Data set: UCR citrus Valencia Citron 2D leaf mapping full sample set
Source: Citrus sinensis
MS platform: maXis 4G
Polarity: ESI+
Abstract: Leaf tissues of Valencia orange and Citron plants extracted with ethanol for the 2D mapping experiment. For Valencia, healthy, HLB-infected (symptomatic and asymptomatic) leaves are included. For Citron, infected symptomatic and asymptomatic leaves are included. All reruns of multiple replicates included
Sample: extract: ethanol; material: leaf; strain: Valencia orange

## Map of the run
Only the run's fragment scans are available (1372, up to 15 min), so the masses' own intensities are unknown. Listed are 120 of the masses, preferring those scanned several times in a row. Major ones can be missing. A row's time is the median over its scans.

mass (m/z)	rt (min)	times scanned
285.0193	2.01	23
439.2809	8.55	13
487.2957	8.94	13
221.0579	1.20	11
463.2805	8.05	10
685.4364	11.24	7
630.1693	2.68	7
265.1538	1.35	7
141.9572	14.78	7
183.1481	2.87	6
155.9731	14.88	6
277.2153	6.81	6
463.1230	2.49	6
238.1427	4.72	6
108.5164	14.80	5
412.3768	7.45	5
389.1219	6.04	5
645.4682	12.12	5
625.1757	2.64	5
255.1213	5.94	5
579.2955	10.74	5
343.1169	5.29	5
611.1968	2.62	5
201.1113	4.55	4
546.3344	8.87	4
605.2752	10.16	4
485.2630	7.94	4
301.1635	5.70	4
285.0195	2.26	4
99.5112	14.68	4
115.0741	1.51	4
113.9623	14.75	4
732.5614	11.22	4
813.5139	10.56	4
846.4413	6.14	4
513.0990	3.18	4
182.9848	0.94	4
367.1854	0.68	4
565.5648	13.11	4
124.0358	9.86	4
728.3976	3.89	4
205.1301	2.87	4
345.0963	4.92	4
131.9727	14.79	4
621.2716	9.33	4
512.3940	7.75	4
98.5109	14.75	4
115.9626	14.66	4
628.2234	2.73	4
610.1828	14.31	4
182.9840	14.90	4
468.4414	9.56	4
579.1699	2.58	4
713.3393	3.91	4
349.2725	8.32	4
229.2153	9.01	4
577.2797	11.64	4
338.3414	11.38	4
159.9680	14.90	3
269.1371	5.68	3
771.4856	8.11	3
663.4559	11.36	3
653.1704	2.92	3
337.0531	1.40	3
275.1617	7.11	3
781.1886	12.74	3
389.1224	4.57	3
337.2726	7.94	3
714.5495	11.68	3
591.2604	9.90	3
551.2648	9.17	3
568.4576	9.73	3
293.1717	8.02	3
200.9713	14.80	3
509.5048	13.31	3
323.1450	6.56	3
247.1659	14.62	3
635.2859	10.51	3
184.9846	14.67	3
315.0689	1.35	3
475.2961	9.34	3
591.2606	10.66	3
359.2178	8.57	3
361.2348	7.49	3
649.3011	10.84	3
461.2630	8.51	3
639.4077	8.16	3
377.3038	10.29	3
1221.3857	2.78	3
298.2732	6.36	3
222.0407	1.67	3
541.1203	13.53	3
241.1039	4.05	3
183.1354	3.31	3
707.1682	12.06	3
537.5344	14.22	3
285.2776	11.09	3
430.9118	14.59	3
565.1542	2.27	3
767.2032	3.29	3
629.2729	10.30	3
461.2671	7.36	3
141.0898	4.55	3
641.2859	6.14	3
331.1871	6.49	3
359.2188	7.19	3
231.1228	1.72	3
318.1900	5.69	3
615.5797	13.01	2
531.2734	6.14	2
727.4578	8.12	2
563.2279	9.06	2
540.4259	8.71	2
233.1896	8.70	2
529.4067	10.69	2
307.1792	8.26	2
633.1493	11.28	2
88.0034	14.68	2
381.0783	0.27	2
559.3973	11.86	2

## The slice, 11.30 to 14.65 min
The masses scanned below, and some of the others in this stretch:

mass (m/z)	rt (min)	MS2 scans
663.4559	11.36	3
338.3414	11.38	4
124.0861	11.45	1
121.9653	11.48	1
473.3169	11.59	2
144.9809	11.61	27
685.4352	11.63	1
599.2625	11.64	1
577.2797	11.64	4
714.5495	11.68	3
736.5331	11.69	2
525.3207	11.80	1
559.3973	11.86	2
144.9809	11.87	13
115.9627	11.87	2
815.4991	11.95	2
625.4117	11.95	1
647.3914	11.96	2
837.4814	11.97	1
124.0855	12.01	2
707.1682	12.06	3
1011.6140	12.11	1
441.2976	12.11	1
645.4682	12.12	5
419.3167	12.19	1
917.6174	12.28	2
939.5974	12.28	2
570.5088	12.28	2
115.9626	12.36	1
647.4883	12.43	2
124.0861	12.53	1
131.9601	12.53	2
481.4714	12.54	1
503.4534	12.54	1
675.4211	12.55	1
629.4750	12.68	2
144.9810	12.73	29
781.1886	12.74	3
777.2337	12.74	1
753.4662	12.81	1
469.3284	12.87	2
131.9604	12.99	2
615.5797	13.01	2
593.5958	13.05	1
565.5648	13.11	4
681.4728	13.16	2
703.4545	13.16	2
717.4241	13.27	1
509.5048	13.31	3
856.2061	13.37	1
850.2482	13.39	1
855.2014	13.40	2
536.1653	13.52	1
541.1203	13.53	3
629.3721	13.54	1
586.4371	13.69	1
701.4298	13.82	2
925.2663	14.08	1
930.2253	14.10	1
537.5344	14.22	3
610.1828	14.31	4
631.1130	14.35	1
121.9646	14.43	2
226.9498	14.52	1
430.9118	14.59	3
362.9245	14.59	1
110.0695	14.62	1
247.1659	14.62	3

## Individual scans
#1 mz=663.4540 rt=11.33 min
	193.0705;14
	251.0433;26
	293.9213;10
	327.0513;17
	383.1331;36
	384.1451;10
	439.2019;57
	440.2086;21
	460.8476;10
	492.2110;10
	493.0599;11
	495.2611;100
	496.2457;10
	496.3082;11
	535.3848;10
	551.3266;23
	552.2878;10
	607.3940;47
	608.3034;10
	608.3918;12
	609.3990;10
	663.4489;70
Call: C42H64O4P+; most likely C42H63O4P as [M+H]+. No structure assigned. Confidence 0.78. Class: Organic phosphoric acids and derivatives.
Fragment ions: 439.2019 = C26H32O4P+ | 495.2611 = C30H40O4P+ (loss of C12H24) | 551.3266 = C34H48O4P+ (loss of C8H16) | 607.3940 = C38H56O4P+ (loss of C4H8) | 663.4489 = C42H64O4P+ (precursor)
Structure candidates for C42H63O4P [M+H]+, most likely first: Tris(2,4-di-tert-butylphenyl)phosphate, CC(C)(C)c1ccc(OP(=O)(Oc2ccc(C(C)(C)C)cc2C(C)(C)C)Oc2ccc(C(C)(C)C)cc2C(C)(C)C)c(C(C)(C)C)c1, p=20% | tris(2,6-ditert-butylphenyl) phosphate, CC(C)(C)c1cccc(C(C)(C)C)c1OP(=O)(Oc1c(C(C)(C)C)cccc1C(C)(C)C)Oc1c(C(C)(C)C)cccc1C(C)(C)C, p=8% | tris(2,5-ditert-butylphenyl) phosphate, CC(C)(C)c1ccc(C(C)(C)C)c(OP(=O)(Oc2cc(C(C)(C)C)ccc2C(C)(C)C)Oc2cc(C(C)(C)C)ccc2C(C)(C)C)c1, p=3% | none of these, p=69%

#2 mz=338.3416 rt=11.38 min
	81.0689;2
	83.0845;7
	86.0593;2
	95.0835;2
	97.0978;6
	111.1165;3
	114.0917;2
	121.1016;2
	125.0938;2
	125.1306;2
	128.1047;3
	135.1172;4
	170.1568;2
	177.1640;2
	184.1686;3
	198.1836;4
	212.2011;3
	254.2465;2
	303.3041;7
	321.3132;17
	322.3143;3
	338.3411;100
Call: C22H44NO+; most likely C22H43NO as [M+H]+. No structure assigned. Confidence 0.96. Class: Fatty Acyls.
Fragment ions: 81.0689 = C6H9+ | 83.0845 = C6H11+ | 86.0593 = C4H8NO+ | 111.1165 = C8H15+ | 114.0917 = C6H12NO+ | 121.1016 = C9H13+ | 135.1172 = C10H15+ | 177.1640 = C13H21+ | 184.1686 = C11H22NO+ (loss of C11H22) | 198.1836 = C12H24NO+ (loss of C10H20) | 212.2011 = C13H26NO+ (loss of C9H18) | 254.2465 = C16H32NO+ (loss of C6H12) | 303.3041 = C22H39+ (loss of H2O + NH3) | 321.3132 = C22H41O+ (loss of NH3) | 338.3411 = C22H44NO+ (precursor)

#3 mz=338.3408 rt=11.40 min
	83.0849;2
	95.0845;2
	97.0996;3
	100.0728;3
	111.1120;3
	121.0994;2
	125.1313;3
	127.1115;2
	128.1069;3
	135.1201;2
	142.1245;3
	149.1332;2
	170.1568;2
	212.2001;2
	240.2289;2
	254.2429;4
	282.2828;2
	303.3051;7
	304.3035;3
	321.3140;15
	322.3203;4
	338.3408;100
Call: Probably FA 22:1 amide, C22H43NO, as [M+H]+. Confidence 0.75.
Fragment ions: 83.0849 = C6H11+ | 95.0845 = C7H11+ | 97.0996 = C7H13+ | 125.1313 = C9H17+ | 127.1115 = C8H15O+ | 128.1069 = C7H14NO+ | 149.1332 = C11H17+ | 212.2001 = C13H26NO+ (loss of C9H18) | 303.3051 = C22H39+ (loss of H2O + NH3) | 321.3140 = C22H41O+ (loss of NH3) | 338.3408 = C22H44NO+ (precursor)

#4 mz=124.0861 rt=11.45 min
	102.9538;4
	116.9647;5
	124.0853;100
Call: The ion is C6H10N3+. A better scan would help confirm this.

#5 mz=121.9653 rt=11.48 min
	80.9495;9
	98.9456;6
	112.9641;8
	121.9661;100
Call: Likely inorganic or metal-containing ion. A better scan would help confirm this. Confidence 0.73.

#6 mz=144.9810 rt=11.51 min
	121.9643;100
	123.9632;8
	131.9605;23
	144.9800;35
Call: Likely inorganic or metal-containing ion. Confidence 0.80.

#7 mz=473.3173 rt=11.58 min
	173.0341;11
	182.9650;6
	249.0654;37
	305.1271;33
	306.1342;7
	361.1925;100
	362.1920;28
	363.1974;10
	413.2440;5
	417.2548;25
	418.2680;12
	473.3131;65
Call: C29H46O3P+; most likely C29H45O3P as [M+H]+. No structure assigned. Confidence 0.92. Class: Benzene and substituted derivatives.
Fragment ions: 249.0654 = C13H14O3P+ | 305.1271 = C17H22O3P+ (loss of C12H24) | 361.1925 = C21H30O3P+ (loss of C8H16) | 417.2548 = C25H38O3P+ (loss of C4H8) | 473.3131 = C29H46O3P+ (precursor)
Structure candidates for C29H45O3P [M+H]+, most likely first: CC(C)(C)c1ccc(OP(C)(=O)Oc2ccc(C(C)(C)C)cc2C(C)(C)C)c(C(C)(C)C)c1, p=25% | bis(2,4-ditert-butylphenyl) methyl phosphite, COP(Oc1ccc(C(C)(C)C)cc1C(C)(C)C)Oc1ccc(C(C)(C)C)cc1C(C)(C)C, p=14% | Cc1cc(C(C)(C)C)c(OP(O)Oc2ccc(C(C)(C)C)cc2C(C)(C)C)c(C(C)(C)C)c1, p=11% | none of these, p=50%

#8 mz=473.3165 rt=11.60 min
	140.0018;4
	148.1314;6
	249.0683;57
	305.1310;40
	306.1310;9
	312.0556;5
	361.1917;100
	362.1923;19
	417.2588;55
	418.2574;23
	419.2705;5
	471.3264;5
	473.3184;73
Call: C29H46O3P+; most likely C29H45O3P as [M+H]+. No structure assigned.

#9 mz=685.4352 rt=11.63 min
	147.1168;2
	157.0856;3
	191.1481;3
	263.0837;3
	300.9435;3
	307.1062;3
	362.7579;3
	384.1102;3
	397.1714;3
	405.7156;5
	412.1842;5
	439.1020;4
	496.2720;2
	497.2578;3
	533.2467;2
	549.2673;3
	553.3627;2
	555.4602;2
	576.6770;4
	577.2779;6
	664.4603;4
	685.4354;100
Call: The ion is C42H63NaO4P+. This ion alone may not settle the call.

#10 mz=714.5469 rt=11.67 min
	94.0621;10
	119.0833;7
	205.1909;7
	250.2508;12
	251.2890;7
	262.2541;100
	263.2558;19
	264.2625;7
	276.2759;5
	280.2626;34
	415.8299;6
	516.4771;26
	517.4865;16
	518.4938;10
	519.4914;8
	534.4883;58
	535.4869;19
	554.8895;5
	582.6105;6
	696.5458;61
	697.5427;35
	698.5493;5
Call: A weak lead: HexCer 34:2;O3, C40H75NO9, [M+H]+. Confidence 0.58.
Fragment ions: 250.2508 = C17H32N+ | 262.2541 = C18H32N+ | 280.2626 = C18H34NO+ | 516.4771 = C34H62NO2+ (loss of C6H14O7) | 518.4938 = C34H64NO2+ (loss of C6H12O7) | 519.4914 = C38H63+ | 534.4883 = C34H64NO3+ (loss of C6H12O6) | 535.4869 = C38H63O+

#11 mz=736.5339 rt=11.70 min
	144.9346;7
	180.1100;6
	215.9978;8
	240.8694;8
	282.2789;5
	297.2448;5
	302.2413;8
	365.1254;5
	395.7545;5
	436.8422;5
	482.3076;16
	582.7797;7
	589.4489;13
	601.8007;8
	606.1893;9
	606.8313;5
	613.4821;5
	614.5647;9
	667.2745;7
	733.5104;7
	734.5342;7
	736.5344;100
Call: Appears at about the same time as scan 10, and together they fit one molecule, C40H75NO9, as [M+H]+ there and [M+Na]+ here. That would make the ion C40H75NNaO9+.

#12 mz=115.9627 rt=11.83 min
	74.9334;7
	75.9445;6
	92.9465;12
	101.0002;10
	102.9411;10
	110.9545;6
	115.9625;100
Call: Likely inorganic or metal-containing ion. Confidence 0.80.

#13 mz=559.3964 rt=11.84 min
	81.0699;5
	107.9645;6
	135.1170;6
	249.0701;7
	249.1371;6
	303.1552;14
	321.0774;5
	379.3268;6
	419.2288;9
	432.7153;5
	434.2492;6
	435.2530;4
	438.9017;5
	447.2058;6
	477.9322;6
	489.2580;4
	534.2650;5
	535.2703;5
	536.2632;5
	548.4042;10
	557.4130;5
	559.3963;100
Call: No formula scored well. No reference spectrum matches.

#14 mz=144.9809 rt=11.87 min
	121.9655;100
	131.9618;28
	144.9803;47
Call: Likely inorganic or metal-containing ion. Confidence 0.80.

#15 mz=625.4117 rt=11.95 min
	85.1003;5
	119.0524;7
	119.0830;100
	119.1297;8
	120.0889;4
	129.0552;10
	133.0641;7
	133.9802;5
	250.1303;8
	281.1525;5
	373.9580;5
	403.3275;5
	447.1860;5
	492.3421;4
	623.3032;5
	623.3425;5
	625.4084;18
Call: No formula scored well. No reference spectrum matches.

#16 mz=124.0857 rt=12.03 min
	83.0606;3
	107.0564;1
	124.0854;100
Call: The ion is C6H10N3+. Confidence 0.92. Class: Diazines. A better scan would help confirm this.
Fragment ions: 83.0606 = C4H7N2+ (loss of C2H3N) | 124.0854 = C6H10N3+ (precursor)

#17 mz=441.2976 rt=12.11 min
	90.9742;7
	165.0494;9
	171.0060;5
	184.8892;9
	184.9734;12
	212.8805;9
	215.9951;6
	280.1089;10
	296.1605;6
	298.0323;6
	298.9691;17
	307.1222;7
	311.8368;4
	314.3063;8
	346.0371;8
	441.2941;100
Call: The ion is C26H42NaO4+. This ion alone may not settle the call.

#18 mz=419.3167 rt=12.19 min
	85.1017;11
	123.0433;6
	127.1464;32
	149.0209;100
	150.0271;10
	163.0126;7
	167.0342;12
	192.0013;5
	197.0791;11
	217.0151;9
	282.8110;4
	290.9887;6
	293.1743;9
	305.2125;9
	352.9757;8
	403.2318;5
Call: C26H43O4+; most likely C26H42O4 as [M+H]+. No structure assigned. Much of the strong signal is not assigned to this ion.

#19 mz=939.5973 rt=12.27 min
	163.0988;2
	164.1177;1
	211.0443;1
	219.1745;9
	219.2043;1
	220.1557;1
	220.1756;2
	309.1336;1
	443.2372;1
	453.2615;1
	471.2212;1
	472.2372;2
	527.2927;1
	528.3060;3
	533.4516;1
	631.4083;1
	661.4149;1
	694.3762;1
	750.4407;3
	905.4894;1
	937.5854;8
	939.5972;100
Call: Tentatively CC(C)(C)c1cc(CCC(=O)OCC(CO)(COC(=O)CCc2cc(C(C)(C)C)c(O)c(C(C)(C)C)c2)COC(=O)CCc2cc(C(C)(C)C)c(O)c(C(C)(C)C)c2)cc(C(C)(C)C)c1O (C56H84O10, [M+Na]+). This ion alone may not settle the call. Confidence 0.63.
Fragment ions: 211.0443 = C6H11O8+ | 219.1745 = C15H23O+ | 309.1336 = C16H21O6+ | 527.2927 = C29H44NaO7+ | 631.4083 = C42H56NaO3+ | 939.5972 = C56H84NaO10+ (precursor)

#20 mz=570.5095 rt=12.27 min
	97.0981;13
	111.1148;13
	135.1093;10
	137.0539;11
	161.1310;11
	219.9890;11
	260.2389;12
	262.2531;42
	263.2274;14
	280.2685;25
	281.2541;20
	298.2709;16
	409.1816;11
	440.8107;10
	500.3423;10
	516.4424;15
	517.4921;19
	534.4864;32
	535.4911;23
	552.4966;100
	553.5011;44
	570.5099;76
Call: The ion is C34H68NO5+. Confidence 0.95.
Fragment ions: 161.1310 = C12H17+ | 262.2531 = C18H32N+ | 298.2709 = C18H36NO2+ | 534.4864 = C34H64NO3+ (loss of 2 H2O) | 552.4966 = C34H66NO4+ (loss of H2O) | 570.5099 = C34H68NO5+ (precursor)

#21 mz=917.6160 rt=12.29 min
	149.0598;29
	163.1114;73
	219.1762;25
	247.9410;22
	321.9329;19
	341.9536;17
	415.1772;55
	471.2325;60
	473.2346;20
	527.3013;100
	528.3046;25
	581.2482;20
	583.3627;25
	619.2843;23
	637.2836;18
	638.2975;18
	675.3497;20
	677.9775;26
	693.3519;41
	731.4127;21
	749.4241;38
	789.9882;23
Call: Elutes with scan 19, and together they fit one molecule, C56H84O10, as [M+Na]+ there and [M+H]+ here. Tentatively CC(C)(C)c1cc(CCC(=O)OCC(CO)(COC(=O)CCc2cc(C(C)(C)C)c(O)c(C(C)(C)C)c2)COC(=O)CCc2cc(C(C)(C)C)c(O)c(C(C)(C)C)c2)cc(C(C)(C)C)c1O (C56H84O10, [M+H]+). A better scan would help confirm this. Confidence 0.63.
Fragment ions: 149.0598 = C9H9O2+ | 163.1114 = C11H15O+ | 415.1772 = C23H27O7+ | 527.3013 = C31H43O7+ | 583.3627 = C35H51O7+ | 619.2843 = C36H43O9+ | 675.3497 = C40H51O9+ | 731.4127 = C44H59O9+ (loss of C12H26O) | 749.4241 = C44H61O10+ (loss of C12H24)
Structure candidates for C56H84O10 [M+H]+, most likely first: CC(C)(C)c1cc(CCC(=O)OCC(CO)(COC(=O)CCc2cc(C(C)(C)C)c(O)c(C(C)(C)C)c2)COC(=O)CCc2cc(C(C)(C)C)c(O)c(C(C)(C)C)c2)cc(C(C)(C)C)c1O, p=63% | none of these, p=37%

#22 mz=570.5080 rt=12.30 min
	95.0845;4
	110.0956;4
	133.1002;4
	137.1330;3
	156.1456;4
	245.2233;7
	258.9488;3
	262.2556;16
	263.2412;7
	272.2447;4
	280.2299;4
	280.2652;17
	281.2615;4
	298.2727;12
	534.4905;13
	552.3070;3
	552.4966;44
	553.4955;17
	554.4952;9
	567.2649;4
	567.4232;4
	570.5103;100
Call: A weak lead: Cer 34:1;O4, C34H67NO5, [M+H]+.

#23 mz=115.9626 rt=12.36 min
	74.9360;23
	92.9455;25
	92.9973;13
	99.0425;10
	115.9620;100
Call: Likely inorganic or metal-containing ion. A better scan would help confirm this. Confidence 0.74.

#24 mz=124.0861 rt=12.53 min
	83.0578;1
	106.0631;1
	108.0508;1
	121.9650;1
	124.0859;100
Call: Tentative composition C6H10N3+.

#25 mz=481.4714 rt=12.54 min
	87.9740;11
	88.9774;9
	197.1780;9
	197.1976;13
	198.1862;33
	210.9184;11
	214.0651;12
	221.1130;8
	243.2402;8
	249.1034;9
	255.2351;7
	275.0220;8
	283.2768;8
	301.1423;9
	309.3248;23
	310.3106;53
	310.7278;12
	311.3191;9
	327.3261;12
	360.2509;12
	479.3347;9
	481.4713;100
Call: Formula candidates: C30H61N2O2+, score 0.37. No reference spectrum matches.

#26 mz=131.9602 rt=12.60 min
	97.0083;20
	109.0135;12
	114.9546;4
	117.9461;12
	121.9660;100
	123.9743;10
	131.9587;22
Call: Reads as aluminium adduct ion (AlH2O5Na+). Confidence 0.51.

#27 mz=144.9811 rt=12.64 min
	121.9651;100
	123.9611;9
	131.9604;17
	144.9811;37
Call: Likely inorganic or metal-containing ion. Confidence 0.80.

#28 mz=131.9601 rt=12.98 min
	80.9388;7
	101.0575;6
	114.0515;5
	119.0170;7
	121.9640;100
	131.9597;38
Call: Likely inorganic or metal-containing ion. Confidence 0.80.

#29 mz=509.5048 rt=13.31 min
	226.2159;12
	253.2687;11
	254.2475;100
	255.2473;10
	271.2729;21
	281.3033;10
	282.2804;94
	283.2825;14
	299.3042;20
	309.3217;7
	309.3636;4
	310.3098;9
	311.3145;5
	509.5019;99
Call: C32H65N2O2+; most likely C32H64N2O2 as [M+H]+. No structure assigned. Confidence 0.92. Class: Fatty Acyls.
Fragment ions: 226.2159 = C14H28NO+ | 254.2475 = C16H32NO+ | 271.2729 = C16H35N2O+ | 282.2804 = C18H36NO+ | 299.3042 = C18H39N2O+ | 310.3098 = C20H40NO+ (loss of C12H25NO) | 509.5019 = C32H65N2O2+ (precursor)
Structure candidates for C32H64N2O2 [M+H]+, most likely first: N-[2-(tetradecanoylamino)ethyl]hexadecanamide, CCCCCCCCCCCCCCCC(=O)NCCNC(=O)CCCCCCCCCCCCC, p=50% | none of these, p=50%

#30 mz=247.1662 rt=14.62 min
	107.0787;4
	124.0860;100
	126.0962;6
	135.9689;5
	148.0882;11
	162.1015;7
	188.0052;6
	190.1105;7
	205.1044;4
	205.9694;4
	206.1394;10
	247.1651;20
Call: The ion is C12H19N6+. Confidence 0.96.
Fragment ions: 124.0860 = C6H10N3+ (loss of C6H9N3) | 162.1015 = C9H12N3+ (loss of C3H7N3) | 206.1394 = C10H16N5+ (loss of C2H3N) | 247.1651 = C12H19N6+ (precursor)

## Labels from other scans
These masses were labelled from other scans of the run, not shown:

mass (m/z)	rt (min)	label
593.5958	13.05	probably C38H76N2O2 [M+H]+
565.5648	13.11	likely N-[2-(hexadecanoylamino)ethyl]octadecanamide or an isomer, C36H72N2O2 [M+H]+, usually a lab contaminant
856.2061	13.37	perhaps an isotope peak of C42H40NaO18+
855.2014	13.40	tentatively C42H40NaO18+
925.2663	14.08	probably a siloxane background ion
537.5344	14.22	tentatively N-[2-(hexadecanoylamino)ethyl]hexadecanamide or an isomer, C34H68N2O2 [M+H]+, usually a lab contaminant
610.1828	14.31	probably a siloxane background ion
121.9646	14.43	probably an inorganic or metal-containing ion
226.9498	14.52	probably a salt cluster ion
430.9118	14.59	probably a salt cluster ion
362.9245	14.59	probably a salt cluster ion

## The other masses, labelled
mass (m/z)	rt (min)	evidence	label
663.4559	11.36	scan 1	probably C42H63O4P [M+H]+
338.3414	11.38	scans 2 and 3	likely FA 22:1 amide, C22H43NO [M+H]+, usually a lab contaminant
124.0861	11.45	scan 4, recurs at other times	probably C6H10N3+ (perhaps background, or a peak's tail)
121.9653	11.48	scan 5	probably an inorganic or metal-containing ion
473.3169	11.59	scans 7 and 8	probably C29H45O3P [M+H]+
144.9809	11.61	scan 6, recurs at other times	probably an inorganic or metal-containing ion (perhaps background, or a peak's tail)
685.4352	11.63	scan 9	probably C42H63NaO4P+
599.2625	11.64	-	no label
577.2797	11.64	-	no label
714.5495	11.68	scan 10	tentatively HexCer 34:2;O3, C40H75NO9 [M+H]+
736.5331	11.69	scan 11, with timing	probably [M+Na]+ of the molecule that gives 714.5495 (tentatively HexCer 34:2;O3)
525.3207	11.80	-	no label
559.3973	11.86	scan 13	no label
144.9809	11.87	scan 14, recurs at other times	probably an inorganic or metal-containing ion (perhaps background, or a peak's tail)
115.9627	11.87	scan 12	probably an inorganic or metal-containing ion
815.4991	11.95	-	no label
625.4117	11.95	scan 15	no label
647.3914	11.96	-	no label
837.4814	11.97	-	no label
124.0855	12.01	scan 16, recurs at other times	probably C6H10N3+ (perhaps background, or a peak's tail)
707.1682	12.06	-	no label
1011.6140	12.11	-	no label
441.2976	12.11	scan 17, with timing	probably [M+Na]+ of the molecule that gives 419.3167 (C26H42O4)
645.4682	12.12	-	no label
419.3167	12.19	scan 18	probably C26H42O4 [M+H]+ (the spectrum may be mixed)
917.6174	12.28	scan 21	tentatively CC(C)(C)c1cc(CCC(=O)OCC(CO)(COC(=O)CCc2cc(C(C)(C)C)c(O)c(C(C)(C)C)c2)COC(=O)CCc2cc(C(C)(C)C)c(O)c(C(C)(C)C)c2)cc(C(C)(C)C)c1O, C56H84O10 [M+H]+, usually a lab contaminant
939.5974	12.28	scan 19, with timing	probably [M+Na]+ of the molecule that gives 917.6174 (C56H84O10), usually a lab contaminant
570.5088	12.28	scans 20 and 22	tentatively Cer 34:1;O4, C34H67NO5 [M+H]+
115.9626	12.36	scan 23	probably an inorganic or metal-containing ion
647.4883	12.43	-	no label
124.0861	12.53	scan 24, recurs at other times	tentatively C6H10N3+ (perhaps background, or a peak's tail)
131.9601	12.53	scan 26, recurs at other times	probably an aluminium adduct ion (perhaps background, or a peak's tail)
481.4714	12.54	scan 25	no label
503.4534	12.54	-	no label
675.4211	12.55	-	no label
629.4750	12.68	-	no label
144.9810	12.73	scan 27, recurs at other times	probably an inorganic or metal-containing ion (perhaps background, or a peak's tail)
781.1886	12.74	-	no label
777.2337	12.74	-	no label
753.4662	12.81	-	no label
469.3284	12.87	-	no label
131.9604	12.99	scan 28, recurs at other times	probably an inorganic or metal-containing ion (perhaps background, or a peak's tail)
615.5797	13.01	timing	probably [M+Na]+ of the molecule that gives 593.5958 (C38H76N2O2)
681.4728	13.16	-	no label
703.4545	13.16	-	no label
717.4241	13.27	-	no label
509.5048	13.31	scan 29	probably C32H64N2O2 [M+H]+
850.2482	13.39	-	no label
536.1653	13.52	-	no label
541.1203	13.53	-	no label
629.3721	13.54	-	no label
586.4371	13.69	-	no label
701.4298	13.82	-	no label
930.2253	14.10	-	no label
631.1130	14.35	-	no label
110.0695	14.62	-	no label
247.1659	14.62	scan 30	C12H19N6+

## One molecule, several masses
- At 11.68 min, 2 masses probably come from one molecule, tentatively HexCer 34:2;O3 (C40H75NO9): 714.5495 [M+H]+ and 736.5331 [M+Na]+.
- At 12.19 min, 2 masses probably come from one molecule, C26H42O4: 419.3167 [M+H]+ and 441.2976 [M+Na]+.
- At 12.28 min, 2 masses probably come from one molecule, tentatively CC(C)(C)c1cc(CCC(=O)OCC(CO)(COC(=O)CCc2cc(C(C)(C)C)c(O)c(C(C)(C)C)c2)COC(=O)CCc2cc(C(C)(C)C)c(O)c(C(C)(C)C)c2)cc(C(C)(C)C)c1O (C56H84O10), usually a lab contaminant: 917.6174 [M+H]+ and 939.5974 [M+Na]+.
- At 13.05 min, 2 masses probably come from one molecule, C38H76N2O2: 593.5958 [M+H]+ and 615.5797 [M+Na]+.